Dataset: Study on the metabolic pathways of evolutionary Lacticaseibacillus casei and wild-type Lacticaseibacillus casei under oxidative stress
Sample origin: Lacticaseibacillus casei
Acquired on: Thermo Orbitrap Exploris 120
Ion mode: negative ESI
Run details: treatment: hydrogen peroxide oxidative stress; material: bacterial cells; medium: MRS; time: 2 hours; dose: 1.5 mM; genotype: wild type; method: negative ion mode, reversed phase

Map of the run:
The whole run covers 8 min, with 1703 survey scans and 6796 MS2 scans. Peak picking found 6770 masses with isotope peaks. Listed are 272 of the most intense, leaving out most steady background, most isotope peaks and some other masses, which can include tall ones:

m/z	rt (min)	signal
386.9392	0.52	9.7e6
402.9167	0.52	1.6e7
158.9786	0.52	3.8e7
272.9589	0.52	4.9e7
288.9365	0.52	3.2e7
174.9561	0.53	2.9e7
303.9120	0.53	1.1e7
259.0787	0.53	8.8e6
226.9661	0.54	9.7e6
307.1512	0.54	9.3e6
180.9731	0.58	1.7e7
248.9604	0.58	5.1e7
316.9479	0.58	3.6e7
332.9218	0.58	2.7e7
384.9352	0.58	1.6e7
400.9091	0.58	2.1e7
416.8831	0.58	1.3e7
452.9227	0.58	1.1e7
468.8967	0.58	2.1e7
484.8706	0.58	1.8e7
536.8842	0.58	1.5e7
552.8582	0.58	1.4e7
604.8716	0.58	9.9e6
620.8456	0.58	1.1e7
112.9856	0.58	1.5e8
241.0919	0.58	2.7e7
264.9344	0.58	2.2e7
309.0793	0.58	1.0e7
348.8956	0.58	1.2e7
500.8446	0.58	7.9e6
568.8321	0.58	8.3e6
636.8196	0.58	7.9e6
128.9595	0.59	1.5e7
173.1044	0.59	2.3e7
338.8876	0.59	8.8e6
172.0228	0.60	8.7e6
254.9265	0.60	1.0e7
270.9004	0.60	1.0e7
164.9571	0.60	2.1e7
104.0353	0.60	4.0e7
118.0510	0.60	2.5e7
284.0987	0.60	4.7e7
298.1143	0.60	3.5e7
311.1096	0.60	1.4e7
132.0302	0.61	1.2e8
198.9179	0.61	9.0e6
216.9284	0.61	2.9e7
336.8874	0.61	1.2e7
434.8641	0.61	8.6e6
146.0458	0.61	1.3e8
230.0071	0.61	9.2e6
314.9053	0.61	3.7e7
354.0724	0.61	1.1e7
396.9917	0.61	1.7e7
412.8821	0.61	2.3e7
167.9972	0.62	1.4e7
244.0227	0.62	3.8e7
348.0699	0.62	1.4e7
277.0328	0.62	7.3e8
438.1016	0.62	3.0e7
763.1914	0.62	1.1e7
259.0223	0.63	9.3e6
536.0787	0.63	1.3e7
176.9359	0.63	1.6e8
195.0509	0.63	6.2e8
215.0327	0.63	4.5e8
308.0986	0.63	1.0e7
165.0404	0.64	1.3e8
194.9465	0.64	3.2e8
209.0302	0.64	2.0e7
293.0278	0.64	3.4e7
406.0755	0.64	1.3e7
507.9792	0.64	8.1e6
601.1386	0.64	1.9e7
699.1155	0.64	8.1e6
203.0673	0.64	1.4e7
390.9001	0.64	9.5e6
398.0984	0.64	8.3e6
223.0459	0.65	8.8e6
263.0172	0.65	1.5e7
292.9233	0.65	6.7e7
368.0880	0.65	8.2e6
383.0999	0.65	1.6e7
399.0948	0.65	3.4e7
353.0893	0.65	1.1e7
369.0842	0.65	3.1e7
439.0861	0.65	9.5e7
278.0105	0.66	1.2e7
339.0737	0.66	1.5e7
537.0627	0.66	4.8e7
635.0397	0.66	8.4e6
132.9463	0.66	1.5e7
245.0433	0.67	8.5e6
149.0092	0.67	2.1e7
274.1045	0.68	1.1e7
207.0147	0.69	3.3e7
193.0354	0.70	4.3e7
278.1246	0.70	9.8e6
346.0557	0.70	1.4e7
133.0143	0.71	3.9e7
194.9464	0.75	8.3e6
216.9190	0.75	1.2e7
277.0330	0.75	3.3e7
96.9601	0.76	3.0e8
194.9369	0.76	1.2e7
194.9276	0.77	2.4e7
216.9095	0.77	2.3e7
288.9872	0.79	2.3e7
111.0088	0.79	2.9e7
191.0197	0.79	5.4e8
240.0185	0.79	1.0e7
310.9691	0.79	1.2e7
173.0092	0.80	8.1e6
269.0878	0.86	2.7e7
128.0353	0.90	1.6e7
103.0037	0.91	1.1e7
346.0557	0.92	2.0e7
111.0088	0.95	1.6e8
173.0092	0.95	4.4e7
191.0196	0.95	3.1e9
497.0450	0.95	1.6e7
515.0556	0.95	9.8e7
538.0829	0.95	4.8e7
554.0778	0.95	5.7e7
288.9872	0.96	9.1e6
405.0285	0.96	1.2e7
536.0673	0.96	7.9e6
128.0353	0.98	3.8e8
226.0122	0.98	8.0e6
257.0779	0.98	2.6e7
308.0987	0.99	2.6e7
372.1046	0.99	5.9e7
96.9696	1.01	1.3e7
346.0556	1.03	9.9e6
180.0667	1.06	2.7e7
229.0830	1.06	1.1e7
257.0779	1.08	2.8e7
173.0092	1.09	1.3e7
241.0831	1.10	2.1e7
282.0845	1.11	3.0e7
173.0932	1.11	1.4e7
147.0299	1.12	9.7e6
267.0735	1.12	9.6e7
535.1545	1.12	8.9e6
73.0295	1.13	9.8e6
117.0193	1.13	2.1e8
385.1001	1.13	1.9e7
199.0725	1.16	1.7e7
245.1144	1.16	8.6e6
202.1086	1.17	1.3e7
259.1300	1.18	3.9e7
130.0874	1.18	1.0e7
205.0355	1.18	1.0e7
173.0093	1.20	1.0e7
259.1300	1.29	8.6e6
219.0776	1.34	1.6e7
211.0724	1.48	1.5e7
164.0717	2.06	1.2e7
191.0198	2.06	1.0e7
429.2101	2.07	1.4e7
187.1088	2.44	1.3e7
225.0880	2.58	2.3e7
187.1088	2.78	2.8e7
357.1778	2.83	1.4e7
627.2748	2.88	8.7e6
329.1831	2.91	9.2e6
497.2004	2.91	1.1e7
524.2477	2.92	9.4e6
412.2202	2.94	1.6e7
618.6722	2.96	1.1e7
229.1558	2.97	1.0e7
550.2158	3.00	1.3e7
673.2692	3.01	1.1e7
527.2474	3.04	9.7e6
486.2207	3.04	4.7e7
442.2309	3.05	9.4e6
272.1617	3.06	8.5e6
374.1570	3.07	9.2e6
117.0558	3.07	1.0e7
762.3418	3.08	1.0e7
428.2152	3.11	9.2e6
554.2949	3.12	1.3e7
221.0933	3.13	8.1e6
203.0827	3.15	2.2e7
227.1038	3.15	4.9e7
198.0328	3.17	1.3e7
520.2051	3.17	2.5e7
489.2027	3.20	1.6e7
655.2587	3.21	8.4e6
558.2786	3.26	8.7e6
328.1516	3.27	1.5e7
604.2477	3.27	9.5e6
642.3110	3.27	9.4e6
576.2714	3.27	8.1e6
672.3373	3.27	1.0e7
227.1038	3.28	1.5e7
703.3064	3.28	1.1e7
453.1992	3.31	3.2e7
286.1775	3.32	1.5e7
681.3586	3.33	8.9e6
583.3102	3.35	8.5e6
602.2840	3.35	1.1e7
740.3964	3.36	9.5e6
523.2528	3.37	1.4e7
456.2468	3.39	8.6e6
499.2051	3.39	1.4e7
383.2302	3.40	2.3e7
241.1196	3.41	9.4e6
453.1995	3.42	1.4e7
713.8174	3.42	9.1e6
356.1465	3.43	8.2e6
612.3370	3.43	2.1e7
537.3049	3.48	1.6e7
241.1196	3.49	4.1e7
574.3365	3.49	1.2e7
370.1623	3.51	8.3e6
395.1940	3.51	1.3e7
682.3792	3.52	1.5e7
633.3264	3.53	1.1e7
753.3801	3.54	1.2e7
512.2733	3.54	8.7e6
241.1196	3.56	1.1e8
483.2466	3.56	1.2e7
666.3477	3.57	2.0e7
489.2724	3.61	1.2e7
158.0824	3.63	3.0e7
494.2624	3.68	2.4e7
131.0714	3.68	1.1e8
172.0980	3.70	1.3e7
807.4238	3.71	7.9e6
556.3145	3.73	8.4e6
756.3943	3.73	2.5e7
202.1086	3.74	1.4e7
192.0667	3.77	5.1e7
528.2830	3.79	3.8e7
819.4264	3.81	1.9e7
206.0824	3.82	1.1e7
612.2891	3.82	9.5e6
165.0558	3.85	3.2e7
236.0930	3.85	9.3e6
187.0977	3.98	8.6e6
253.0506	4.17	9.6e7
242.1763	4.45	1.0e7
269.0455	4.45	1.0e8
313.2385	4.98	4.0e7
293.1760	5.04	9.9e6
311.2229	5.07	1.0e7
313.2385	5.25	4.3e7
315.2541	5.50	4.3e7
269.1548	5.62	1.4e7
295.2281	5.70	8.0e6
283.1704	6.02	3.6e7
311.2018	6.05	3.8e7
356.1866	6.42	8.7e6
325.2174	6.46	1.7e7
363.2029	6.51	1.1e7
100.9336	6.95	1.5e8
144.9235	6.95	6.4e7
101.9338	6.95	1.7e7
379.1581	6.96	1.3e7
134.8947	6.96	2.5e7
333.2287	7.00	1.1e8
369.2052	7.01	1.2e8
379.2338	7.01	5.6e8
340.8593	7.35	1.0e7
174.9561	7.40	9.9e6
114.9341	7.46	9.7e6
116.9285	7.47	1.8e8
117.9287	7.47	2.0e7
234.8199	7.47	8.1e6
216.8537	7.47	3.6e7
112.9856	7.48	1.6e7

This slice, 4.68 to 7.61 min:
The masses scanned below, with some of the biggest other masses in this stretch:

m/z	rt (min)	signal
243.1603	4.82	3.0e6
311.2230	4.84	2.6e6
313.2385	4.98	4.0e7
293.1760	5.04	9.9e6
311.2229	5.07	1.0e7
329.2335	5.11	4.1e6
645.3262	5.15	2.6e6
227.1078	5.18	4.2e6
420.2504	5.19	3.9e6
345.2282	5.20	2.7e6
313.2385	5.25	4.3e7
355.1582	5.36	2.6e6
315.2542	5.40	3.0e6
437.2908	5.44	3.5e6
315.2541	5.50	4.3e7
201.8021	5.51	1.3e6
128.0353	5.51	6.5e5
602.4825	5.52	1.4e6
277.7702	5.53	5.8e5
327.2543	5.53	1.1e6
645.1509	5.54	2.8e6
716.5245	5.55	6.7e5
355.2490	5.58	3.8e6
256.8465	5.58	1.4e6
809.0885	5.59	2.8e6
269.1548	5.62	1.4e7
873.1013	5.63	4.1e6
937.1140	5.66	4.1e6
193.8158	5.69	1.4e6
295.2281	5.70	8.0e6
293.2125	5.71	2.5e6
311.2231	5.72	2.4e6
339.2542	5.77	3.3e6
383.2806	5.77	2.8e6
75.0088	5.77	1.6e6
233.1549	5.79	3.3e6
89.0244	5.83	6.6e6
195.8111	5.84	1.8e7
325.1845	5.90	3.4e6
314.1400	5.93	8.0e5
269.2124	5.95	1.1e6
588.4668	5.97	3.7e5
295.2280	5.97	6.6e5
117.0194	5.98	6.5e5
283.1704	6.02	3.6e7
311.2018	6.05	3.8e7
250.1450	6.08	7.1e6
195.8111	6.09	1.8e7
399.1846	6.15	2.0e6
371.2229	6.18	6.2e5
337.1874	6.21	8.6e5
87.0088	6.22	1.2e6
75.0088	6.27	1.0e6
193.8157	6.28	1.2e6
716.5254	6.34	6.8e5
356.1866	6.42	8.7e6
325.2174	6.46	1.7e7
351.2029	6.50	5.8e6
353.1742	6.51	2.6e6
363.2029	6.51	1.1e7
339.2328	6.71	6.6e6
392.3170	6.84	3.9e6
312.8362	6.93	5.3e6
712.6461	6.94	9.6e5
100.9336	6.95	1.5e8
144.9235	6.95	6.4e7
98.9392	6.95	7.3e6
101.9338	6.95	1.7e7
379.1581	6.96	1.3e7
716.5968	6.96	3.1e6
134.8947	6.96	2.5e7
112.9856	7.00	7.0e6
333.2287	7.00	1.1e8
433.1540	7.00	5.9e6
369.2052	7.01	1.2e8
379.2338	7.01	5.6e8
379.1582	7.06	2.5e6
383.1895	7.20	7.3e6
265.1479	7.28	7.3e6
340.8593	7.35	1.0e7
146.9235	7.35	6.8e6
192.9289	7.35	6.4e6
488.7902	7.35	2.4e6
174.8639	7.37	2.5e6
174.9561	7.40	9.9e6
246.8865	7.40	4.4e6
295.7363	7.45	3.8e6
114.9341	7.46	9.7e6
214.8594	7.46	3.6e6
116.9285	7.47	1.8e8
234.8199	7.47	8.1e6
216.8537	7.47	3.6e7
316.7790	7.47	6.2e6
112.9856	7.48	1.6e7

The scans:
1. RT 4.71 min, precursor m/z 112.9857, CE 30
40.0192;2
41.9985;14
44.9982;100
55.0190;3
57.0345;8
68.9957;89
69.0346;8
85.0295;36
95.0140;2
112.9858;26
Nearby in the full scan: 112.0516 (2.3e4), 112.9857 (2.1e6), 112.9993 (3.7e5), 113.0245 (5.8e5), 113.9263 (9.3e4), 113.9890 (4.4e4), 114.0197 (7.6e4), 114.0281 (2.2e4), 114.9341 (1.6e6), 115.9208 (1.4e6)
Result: Composition C2F3O2-; not identified further.

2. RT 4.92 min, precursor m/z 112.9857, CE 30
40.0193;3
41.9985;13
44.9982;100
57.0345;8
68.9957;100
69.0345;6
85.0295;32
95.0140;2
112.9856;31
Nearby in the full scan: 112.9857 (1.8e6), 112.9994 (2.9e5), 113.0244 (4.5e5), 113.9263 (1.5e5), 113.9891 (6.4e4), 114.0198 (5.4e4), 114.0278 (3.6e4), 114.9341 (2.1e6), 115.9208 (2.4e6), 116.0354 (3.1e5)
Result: Composition C2F3O2-; not identified further.

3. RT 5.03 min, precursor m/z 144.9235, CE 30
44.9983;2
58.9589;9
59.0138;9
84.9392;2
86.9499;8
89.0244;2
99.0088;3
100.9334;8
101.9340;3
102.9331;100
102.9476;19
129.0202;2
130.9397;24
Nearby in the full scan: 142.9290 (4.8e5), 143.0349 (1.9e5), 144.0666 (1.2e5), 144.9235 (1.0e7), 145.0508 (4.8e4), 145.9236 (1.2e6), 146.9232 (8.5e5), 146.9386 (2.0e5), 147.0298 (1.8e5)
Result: Reads as inorganic or metal-containing ion. Confidence 0.80.

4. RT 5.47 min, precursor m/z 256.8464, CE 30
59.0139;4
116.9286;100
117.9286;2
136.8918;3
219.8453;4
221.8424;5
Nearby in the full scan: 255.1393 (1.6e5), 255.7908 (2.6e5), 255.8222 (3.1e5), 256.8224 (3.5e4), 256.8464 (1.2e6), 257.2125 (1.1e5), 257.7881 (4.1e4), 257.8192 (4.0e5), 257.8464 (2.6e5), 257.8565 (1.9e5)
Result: Reads as inorganic or metal-containing ion. Confidence 0.80.

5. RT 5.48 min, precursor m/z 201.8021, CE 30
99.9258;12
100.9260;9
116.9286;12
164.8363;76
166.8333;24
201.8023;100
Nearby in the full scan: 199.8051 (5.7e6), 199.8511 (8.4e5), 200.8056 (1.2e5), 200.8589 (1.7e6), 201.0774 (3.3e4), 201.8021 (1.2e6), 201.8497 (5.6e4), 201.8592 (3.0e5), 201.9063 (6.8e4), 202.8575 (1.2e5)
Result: Reads as inorganic or metal-containing ion. Confidence 0.80.

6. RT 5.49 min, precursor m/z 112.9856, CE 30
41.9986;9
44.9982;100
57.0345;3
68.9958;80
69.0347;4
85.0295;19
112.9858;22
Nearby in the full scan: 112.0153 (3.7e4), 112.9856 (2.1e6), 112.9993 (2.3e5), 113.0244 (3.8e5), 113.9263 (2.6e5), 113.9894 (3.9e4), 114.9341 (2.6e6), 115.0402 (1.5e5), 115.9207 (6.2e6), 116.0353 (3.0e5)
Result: Composition C2F3O2-; not identified further.

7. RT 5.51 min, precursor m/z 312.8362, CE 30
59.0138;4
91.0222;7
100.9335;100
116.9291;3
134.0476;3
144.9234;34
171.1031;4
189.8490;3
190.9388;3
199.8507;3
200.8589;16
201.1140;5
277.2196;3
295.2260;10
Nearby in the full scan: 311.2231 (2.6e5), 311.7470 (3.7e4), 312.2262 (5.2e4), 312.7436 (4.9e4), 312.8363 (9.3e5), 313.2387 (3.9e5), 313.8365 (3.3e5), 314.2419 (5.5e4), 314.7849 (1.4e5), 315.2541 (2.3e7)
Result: Reads as inorganic or metal-containing ion. Confidence 0.80.

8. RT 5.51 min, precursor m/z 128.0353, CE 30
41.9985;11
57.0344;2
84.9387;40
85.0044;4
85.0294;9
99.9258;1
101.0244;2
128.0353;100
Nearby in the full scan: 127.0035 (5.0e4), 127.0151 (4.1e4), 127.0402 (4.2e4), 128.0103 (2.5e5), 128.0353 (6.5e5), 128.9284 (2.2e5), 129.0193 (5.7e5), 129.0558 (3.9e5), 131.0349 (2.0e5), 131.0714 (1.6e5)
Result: Composition C5H6NO3-; not identified further.

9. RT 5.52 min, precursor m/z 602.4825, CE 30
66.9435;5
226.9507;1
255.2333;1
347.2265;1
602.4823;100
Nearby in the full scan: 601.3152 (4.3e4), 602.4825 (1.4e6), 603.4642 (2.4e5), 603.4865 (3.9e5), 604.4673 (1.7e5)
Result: Tentative composition C34H68NO5S-.

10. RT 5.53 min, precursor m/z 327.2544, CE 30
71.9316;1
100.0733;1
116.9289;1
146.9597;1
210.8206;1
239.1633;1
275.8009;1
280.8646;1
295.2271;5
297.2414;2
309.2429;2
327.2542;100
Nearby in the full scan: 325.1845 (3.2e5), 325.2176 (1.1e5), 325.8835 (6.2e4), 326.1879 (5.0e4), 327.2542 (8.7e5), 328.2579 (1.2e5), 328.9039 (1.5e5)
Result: Composition C19H35O4-; not identified further.

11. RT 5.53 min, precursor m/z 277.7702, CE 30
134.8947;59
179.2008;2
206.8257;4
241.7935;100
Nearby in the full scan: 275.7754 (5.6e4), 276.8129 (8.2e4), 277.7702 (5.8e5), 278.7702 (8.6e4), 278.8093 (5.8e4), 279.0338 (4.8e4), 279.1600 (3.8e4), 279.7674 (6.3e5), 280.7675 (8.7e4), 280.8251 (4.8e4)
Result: Reads as inorganic or metal-containing ion. Confidence 0.80.

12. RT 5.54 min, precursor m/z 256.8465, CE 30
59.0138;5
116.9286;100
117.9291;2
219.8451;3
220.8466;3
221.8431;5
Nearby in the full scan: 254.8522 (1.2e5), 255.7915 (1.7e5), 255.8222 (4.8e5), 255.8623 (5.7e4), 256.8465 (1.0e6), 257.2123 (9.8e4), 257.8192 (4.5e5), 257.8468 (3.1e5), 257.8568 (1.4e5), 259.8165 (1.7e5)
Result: Reads as inorganic or metal-containing ion. Confidence 0.80.

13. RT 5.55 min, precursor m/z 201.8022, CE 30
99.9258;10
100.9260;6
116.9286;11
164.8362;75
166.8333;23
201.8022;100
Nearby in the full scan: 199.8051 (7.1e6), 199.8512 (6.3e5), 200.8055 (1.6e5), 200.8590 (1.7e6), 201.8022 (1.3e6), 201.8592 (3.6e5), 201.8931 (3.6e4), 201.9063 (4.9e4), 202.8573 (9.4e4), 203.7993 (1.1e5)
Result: Reads as inorganic or metal-containing ion. Confidence 0.80.

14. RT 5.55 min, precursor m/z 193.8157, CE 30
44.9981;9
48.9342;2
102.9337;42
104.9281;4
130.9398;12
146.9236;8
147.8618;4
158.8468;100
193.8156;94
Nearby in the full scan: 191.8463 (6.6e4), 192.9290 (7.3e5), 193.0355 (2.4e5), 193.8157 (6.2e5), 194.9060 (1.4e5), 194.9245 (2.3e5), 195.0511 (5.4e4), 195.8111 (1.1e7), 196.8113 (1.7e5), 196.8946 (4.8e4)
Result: Reads as inorganic or metal-containing ion. Confidence 0.80.

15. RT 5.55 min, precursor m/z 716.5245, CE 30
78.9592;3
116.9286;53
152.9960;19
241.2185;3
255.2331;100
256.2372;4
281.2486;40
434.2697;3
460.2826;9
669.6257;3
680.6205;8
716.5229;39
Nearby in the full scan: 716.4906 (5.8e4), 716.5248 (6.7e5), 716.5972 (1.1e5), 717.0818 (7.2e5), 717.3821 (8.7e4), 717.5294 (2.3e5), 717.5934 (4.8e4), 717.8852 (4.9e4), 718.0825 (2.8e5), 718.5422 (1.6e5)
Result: Ion C39H75NO8P-, likely [M-H]- of C39H76NO8P; structure open. Confidence 0.98. Class: Glycerophospholipids. The spectrum may be mixed.
Possible structures for C39H76NO8P [M-H]- (probability): LNAPE 16:0/N-18:1, CCCCCCCCC=CCCCCCCCC(=O)NCCOP(=O)(O)OCC(O)COC(=O)CCCCCCCCCCCCCCC: 24%; CCCCCCC=CCCCCCCCCCC(=O)OCC(O)COP(=O)(O)OCCNC(=O)CCCCCCCCCCCCCCC: 3%; none of these: 73%
Peak formulas, by exact mass: 152.9960 C3H6O5P-; 255.2331 C16H31O2-; 281.2486 C18H33O2-; 460.2826 C23H43NO6P-; 716.5229 C39H75NO8P- precursor

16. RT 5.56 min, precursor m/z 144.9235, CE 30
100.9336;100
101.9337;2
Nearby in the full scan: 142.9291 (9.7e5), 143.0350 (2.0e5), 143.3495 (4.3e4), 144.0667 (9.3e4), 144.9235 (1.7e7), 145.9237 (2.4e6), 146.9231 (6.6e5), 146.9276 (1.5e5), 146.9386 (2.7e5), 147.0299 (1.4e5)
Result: Reads as inorganic or metal-containing ion. This scan alone may not settle the call. Confidence 0.77.

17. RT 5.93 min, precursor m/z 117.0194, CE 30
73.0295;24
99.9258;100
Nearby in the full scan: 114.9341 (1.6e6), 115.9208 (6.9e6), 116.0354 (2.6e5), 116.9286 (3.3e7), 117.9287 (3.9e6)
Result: Composition C4H5O4-; not identified further. The spectrum may be mixed.

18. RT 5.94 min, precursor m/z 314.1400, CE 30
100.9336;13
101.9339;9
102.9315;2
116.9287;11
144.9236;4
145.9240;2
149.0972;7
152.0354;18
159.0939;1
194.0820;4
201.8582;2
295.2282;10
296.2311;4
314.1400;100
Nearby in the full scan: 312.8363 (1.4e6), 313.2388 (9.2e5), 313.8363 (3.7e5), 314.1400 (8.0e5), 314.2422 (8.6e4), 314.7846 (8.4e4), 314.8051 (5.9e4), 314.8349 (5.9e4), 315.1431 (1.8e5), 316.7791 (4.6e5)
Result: Ion C18H20NO4-, likely [M-H]- of C18H21NO4; structure open.

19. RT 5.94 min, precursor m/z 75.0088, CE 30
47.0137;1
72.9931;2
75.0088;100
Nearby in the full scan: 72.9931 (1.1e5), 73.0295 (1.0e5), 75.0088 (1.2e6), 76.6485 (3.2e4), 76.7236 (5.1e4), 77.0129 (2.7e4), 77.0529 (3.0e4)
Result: Composition C2H3O3-; not identified further. This scan alone may not settle the call.

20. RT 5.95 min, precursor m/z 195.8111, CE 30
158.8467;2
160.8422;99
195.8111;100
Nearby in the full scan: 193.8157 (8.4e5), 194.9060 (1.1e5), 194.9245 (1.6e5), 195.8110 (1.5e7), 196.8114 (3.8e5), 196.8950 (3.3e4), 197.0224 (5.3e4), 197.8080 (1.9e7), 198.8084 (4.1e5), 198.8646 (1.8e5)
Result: Reads as inorganic or metal-containing ion. Confidence 0.80.

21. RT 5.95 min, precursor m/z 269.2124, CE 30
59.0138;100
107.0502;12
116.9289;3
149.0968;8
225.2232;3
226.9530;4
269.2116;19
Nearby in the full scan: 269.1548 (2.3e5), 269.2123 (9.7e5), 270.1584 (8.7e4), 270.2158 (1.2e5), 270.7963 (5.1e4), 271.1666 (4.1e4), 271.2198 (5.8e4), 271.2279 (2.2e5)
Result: Ion C16H29O3-, likely [M-H]- of C16H30O3; structure open. Confidence 0.77.
Peak formulas, by exact mass: 59.0138 C2H3O2-; 107.0502 C7H7O-; 269.2116 C16H29O3- precursor

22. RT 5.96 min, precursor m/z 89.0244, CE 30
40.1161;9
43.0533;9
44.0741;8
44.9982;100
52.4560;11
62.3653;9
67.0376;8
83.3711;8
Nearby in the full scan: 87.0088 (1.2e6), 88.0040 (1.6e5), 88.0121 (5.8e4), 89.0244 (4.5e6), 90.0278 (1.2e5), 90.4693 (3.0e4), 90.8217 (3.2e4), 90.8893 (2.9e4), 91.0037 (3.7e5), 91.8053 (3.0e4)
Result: Composition C3H5O3-; not identified further. Possibly formed in the source. Confidence 1.00.
Peak formulas, by exact mass: 44.9982 CHO2- (C2H4O lost)

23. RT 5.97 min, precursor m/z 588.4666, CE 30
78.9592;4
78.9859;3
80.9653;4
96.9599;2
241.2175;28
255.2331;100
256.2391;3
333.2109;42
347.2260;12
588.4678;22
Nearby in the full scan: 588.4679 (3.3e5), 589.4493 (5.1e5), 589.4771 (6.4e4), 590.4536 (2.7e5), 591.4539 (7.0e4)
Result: Tentative composition C33H66NO5S-. Confidence 0.54.
Possible structures for C33H67NO5S [M-H]- (probability): 2-(hexadecanoylamino)-3-hydroxyheptadecane-1-sulfonic acid, CCCCCCCCCCCCCCCC(=O)NC(CS(=O)(=O)O)C(O)CCCCCCCCCCCCCC: 21%; none of these: 79%
Peak formulas, by exact mass: 80.9653 HO3S-; 241.2175 C15H29O2-; 255.2331 C16H31O2-; 333.2109 C17H33O4S-; 347.2260 C18H35O4S-; 588.4678 C33H66NO5S- precursor

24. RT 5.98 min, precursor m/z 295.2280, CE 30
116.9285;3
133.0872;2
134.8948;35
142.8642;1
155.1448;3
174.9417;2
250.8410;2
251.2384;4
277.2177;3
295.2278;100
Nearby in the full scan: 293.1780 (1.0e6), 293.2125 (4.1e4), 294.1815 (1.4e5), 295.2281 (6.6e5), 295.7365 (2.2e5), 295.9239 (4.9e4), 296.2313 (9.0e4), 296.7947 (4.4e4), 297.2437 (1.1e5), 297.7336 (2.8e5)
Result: Composition C18H31O3-; not identified further.

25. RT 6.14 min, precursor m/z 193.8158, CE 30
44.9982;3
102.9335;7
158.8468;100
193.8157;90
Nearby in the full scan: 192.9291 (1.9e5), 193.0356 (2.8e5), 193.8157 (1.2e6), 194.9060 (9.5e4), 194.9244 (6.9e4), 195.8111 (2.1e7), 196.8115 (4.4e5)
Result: Reads as inorganic or metal-containing ion. Confidence 0.80.

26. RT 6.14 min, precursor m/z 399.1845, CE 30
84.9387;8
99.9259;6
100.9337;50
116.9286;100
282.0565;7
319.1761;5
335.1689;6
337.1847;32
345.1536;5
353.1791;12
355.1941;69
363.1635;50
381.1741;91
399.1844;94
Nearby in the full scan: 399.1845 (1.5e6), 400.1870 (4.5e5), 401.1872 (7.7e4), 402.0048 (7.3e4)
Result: Mass differences fit H2O to 381.1741, 2 H2O to 363.1635, CO2 to 355.1941, CH2O2 to 353.1791.

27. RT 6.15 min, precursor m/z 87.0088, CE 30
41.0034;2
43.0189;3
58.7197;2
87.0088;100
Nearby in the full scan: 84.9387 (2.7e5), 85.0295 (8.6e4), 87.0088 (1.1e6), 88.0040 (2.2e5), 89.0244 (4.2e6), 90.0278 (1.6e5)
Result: Composition C3H3O3-; not identified further. Confidence 1.00.
Peak formulas, by exact mass: 41.0034 C2HO- (CH2O2 lost); 43.0189 C2H3O- (CO2 lost); 87.0088 C3H3O3- precursor

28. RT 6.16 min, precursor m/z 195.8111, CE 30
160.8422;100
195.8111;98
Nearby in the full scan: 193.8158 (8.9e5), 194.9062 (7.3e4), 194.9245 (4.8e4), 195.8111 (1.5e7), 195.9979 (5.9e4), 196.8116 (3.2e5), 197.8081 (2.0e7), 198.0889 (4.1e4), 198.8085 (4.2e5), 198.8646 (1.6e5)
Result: Reads as inorganic or metal-containing ion. Confidence 0.80.

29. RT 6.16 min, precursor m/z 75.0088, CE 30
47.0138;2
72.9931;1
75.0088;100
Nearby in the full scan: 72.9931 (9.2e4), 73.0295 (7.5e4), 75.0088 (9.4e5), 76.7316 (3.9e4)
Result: Ion C2H3O3-, likely [M-H]- of C2H4O3; structure open. This scan alone may not settle the call. Confidence 0.83.
Possible structures for C2H4O3 [M-H]- (probability): Glycolic acid, O=C(O)CO: 44%; Peracetic acid, CC(=O)OO: 9%; 2,2-dihydroxyacetaldehyde, O=CC(O)O: 5%; none of these: 42%
Peak formulas, by exact mass: 47.0138 CH3O2- (CO lost); 75.0088 C2H3O3- precursor

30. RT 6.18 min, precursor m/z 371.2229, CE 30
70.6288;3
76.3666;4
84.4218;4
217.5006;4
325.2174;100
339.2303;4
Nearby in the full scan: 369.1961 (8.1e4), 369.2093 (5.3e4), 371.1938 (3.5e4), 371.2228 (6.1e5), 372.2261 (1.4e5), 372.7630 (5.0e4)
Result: Composition C23H31O4-; not identified further. Confidence 1.00.
Peak formulas, by exact mass: 325.2174 C22H29O2- (CH2O2 lost)

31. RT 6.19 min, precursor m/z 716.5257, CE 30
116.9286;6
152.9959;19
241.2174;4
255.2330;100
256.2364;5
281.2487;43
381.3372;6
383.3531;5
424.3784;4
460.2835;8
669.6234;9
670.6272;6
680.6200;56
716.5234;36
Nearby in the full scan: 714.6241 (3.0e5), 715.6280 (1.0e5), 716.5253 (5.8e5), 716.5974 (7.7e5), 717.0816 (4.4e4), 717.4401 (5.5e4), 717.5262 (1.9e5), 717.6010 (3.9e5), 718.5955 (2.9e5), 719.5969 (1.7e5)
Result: Ion C39H75NO8P-, likely [M-H]- of C39H76NO8P; structure open. Confidence 0.97. Class: Glycerophospholipids. The spectrum may be mixed.
Possible structures for C39H76NO8P [M-H]- (probability): LNAPE 16:0/N-18:1, CCCCCCCCC=CCCCCCCCC(=O)NCCOP(=O)(O)OCC(O)COC(=O)CCCCCCCCCCCCCCC: 24%; CCCCCCC=CCCCCCCCCCC(=O)OCC(O)COP(=O)(O)OCCNC(=O)CCCCCCCCCCCCCCC: 3%; none of these: 73%
Peak formulas, by exact mass: 152.9959 C3H6O5P-; 255.2330 C16H31O2-; 281.2487 C18H33O2-; 381.3372 C24H45O3-; 383.3531 C24H47O3-; 460.2835 C23H43NO6P-; 716.5234 C39H75NO8P- precursor

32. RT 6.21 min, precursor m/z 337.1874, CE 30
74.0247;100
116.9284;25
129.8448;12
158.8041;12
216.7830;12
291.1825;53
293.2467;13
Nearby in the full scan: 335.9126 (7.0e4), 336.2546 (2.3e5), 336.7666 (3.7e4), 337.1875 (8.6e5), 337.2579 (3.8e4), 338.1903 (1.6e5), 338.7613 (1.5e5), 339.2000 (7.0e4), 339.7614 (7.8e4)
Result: Ranked ion formulas (unconfirmed): C16H25N4O4-, score 0.13. Mass differences fit CH2O2 to 291.1825. By mass alone: 74.0247 C2H4NO2-. Often a marker: 74.0247 (glycinate); isomers are possible.

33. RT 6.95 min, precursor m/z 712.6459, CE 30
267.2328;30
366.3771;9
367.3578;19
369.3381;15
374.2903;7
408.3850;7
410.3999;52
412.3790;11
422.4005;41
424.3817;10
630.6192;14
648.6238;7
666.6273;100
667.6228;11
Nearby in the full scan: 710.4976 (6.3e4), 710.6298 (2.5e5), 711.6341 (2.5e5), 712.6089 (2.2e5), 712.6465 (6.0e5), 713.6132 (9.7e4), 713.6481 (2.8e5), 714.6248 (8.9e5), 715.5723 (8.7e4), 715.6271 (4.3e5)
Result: Composition C43H86NO6-; not identified further. Confidence 1.00. Class: Sphingolipids.
Peak formulas, by exact mass: 267.2328 C17H31O2-; 367.3578 C24H47O2-; 369.3381 C23H45O3-; 374.2903 C20H40NO5-; 408.3850 C26H50NO2-; 410.3999 C26H52NO2-; 412.3790 C25H50NO3-; 422.4005 C27H52NO2-; 630.6192 C42H80NO2-; 667.6228 C42H83O5- (CH3NO lost)

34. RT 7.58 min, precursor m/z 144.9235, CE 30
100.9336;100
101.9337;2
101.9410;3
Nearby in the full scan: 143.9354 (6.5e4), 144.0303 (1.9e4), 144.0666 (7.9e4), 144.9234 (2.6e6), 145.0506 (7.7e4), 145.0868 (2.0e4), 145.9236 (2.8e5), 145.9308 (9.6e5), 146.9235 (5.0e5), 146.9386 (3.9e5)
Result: Reads as inorganic or metal-containing ion. Confidence 0.80.

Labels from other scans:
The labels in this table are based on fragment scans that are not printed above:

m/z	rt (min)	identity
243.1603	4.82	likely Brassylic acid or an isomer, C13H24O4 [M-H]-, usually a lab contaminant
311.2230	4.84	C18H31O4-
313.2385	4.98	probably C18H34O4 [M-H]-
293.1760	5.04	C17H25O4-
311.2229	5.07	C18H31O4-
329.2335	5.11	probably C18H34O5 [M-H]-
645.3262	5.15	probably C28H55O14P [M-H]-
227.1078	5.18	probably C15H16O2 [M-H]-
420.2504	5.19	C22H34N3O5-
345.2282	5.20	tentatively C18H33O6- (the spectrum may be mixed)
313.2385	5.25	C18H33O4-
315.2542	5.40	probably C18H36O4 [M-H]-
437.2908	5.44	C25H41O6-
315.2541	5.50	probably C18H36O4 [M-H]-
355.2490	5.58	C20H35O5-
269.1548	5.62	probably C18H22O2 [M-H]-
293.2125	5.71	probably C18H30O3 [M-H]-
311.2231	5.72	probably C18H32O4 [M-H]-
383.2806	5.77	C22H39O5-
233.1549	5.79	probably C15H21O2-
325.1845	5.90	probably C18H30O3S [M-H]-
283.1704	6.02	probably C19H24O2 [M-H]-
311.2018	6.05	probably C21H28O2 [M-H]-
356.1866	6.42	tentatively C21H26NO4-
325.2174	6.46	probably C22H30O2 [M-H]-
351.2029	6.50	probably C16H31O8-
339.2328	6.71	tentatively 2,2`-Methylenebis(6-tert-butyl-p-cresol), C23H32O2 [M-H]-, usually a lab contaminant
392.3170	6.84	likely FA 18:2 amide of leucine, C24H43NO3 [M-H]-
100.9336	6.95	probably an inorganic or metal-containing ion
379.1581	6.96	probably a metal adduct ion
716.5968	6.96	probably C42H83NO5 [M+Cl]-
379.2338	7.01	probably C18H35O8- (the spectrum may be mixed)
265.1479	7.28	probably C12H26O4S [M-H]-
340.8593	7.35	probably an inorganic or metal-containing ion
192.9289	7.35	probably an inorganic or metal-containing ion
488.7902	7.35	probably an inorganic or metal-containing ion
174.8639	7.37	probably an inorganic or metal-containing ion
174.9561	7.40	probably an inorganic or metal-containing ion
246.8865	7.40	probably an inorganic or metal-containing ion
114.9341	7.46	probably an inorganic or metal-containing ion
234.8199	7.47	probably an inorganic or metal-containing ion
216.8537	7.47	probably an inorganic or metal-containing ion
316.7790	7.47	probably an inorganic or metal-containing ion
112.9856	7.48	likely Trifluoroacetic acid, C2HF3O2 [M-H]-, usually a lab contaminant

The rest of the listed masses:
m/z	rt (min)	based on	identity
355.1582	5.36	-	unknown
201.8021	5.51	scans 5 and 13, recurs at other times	probably an inorganic or metal-containing ion (perhaps background, or a peak's tail)
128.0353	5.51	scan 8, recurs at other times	probably C5H6NO3- (perhaps background, or a peak's tail)
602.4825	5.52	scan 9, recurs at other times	tentatively C34H68NO5S- (perhaps background, or a peak's tail)
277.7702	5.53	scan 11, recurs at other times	probably an inorganic or metal-containing ion (perhaps background, or a peak's tail)
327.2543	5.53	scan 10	probably C19H35O4-
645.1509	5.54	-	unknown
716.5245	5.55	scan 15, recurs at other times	probably C39H76NO8P [M-H]- (the spectrum may be mixed) (perhaps background, or a peak's tail)
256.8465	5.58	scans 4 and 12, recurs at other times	probably an inorganic or metal-containing ion (perhaps background, or a peak's tail)
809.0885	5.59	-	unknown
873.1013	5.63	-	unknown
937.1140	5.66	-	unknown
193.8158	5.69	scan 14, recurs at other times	probably an inorganic or metal-containing ion (perhaps background, or a peak's tail)
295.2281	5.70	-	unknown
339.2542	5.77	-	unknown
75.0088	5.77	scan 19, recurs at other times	probably C2H3O3- (perhaps background, or a peak's tail)
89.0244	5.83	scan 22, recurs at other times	C3H5O3- (perhaps background, or a peak's tail)
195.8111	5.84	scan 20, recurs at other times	probably an inorganic or metal-containing ion (perhaps background, or a peak's tail)
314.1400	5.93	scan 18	probably C18H21NO4 [M-H]-
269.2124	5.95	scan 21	probably C16H30O3 [M-H]-
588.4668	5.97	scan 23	tentatively C33H66NO5S-
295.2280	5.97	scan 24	probably C18H31O3-
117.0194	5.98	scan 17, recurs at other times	probably C4H5O4- (the spectrum may be mixed) (perhaps background, or a peak's tail)
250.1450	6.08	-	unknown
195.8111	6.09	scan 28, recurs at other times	probably an inorganic or metal-containing ion (perhaps background, or a peak's tail)
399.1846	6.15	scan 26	unknown
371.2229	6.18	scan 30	C23H31O4-
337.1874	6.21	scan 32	unknown
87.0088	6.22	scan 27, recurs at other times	C3H3O3- (perhaps background, or a peak's tail)
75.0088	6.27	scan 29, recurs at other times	probably C2H4O3 [M-H]- (perhaps background, or a peak's tail)
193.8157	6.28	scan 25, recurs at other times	probably an inorganic or metal-containing ion (perhaps background, or a peak's tail)
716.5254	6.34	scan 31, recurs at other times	probably C39H76NO8P [M-H]- (the spectrum may be mixed) (perhaps background, or a peak's tail)
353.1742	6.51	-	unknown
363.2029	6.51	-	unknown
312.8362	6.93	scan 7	probably an inorganic or metal-containing ion
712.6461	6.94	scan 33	C43H86NO6-
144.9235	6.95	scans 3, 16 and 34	probably an inorganic or metal-containing ion
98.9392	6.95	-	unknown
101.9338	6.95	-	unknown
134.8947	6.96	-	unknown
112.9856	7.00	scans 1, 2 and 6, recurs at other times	probably C2F3O2- (perhaps background, or a peak's tail)
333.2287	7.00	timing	probably [M-H]- of the molecule that gives 379.2338 (C17H34O6)
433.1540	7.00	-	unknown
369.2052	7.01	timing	probably [M+Cl]- of the molecule that gives 379.2338 (C17H34O6)
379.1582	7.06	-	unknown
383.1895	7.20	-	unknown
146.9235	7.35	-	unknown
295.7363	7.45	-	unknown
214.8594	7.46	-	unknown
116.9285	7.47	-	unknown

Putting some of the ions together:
- At 7.01 min, 3 masses probably come from one molecule, C17H34O6: 379.2338 [M+HCOO]-, 333.2287 [M-H]- and 369.2052 [M+Cl]-.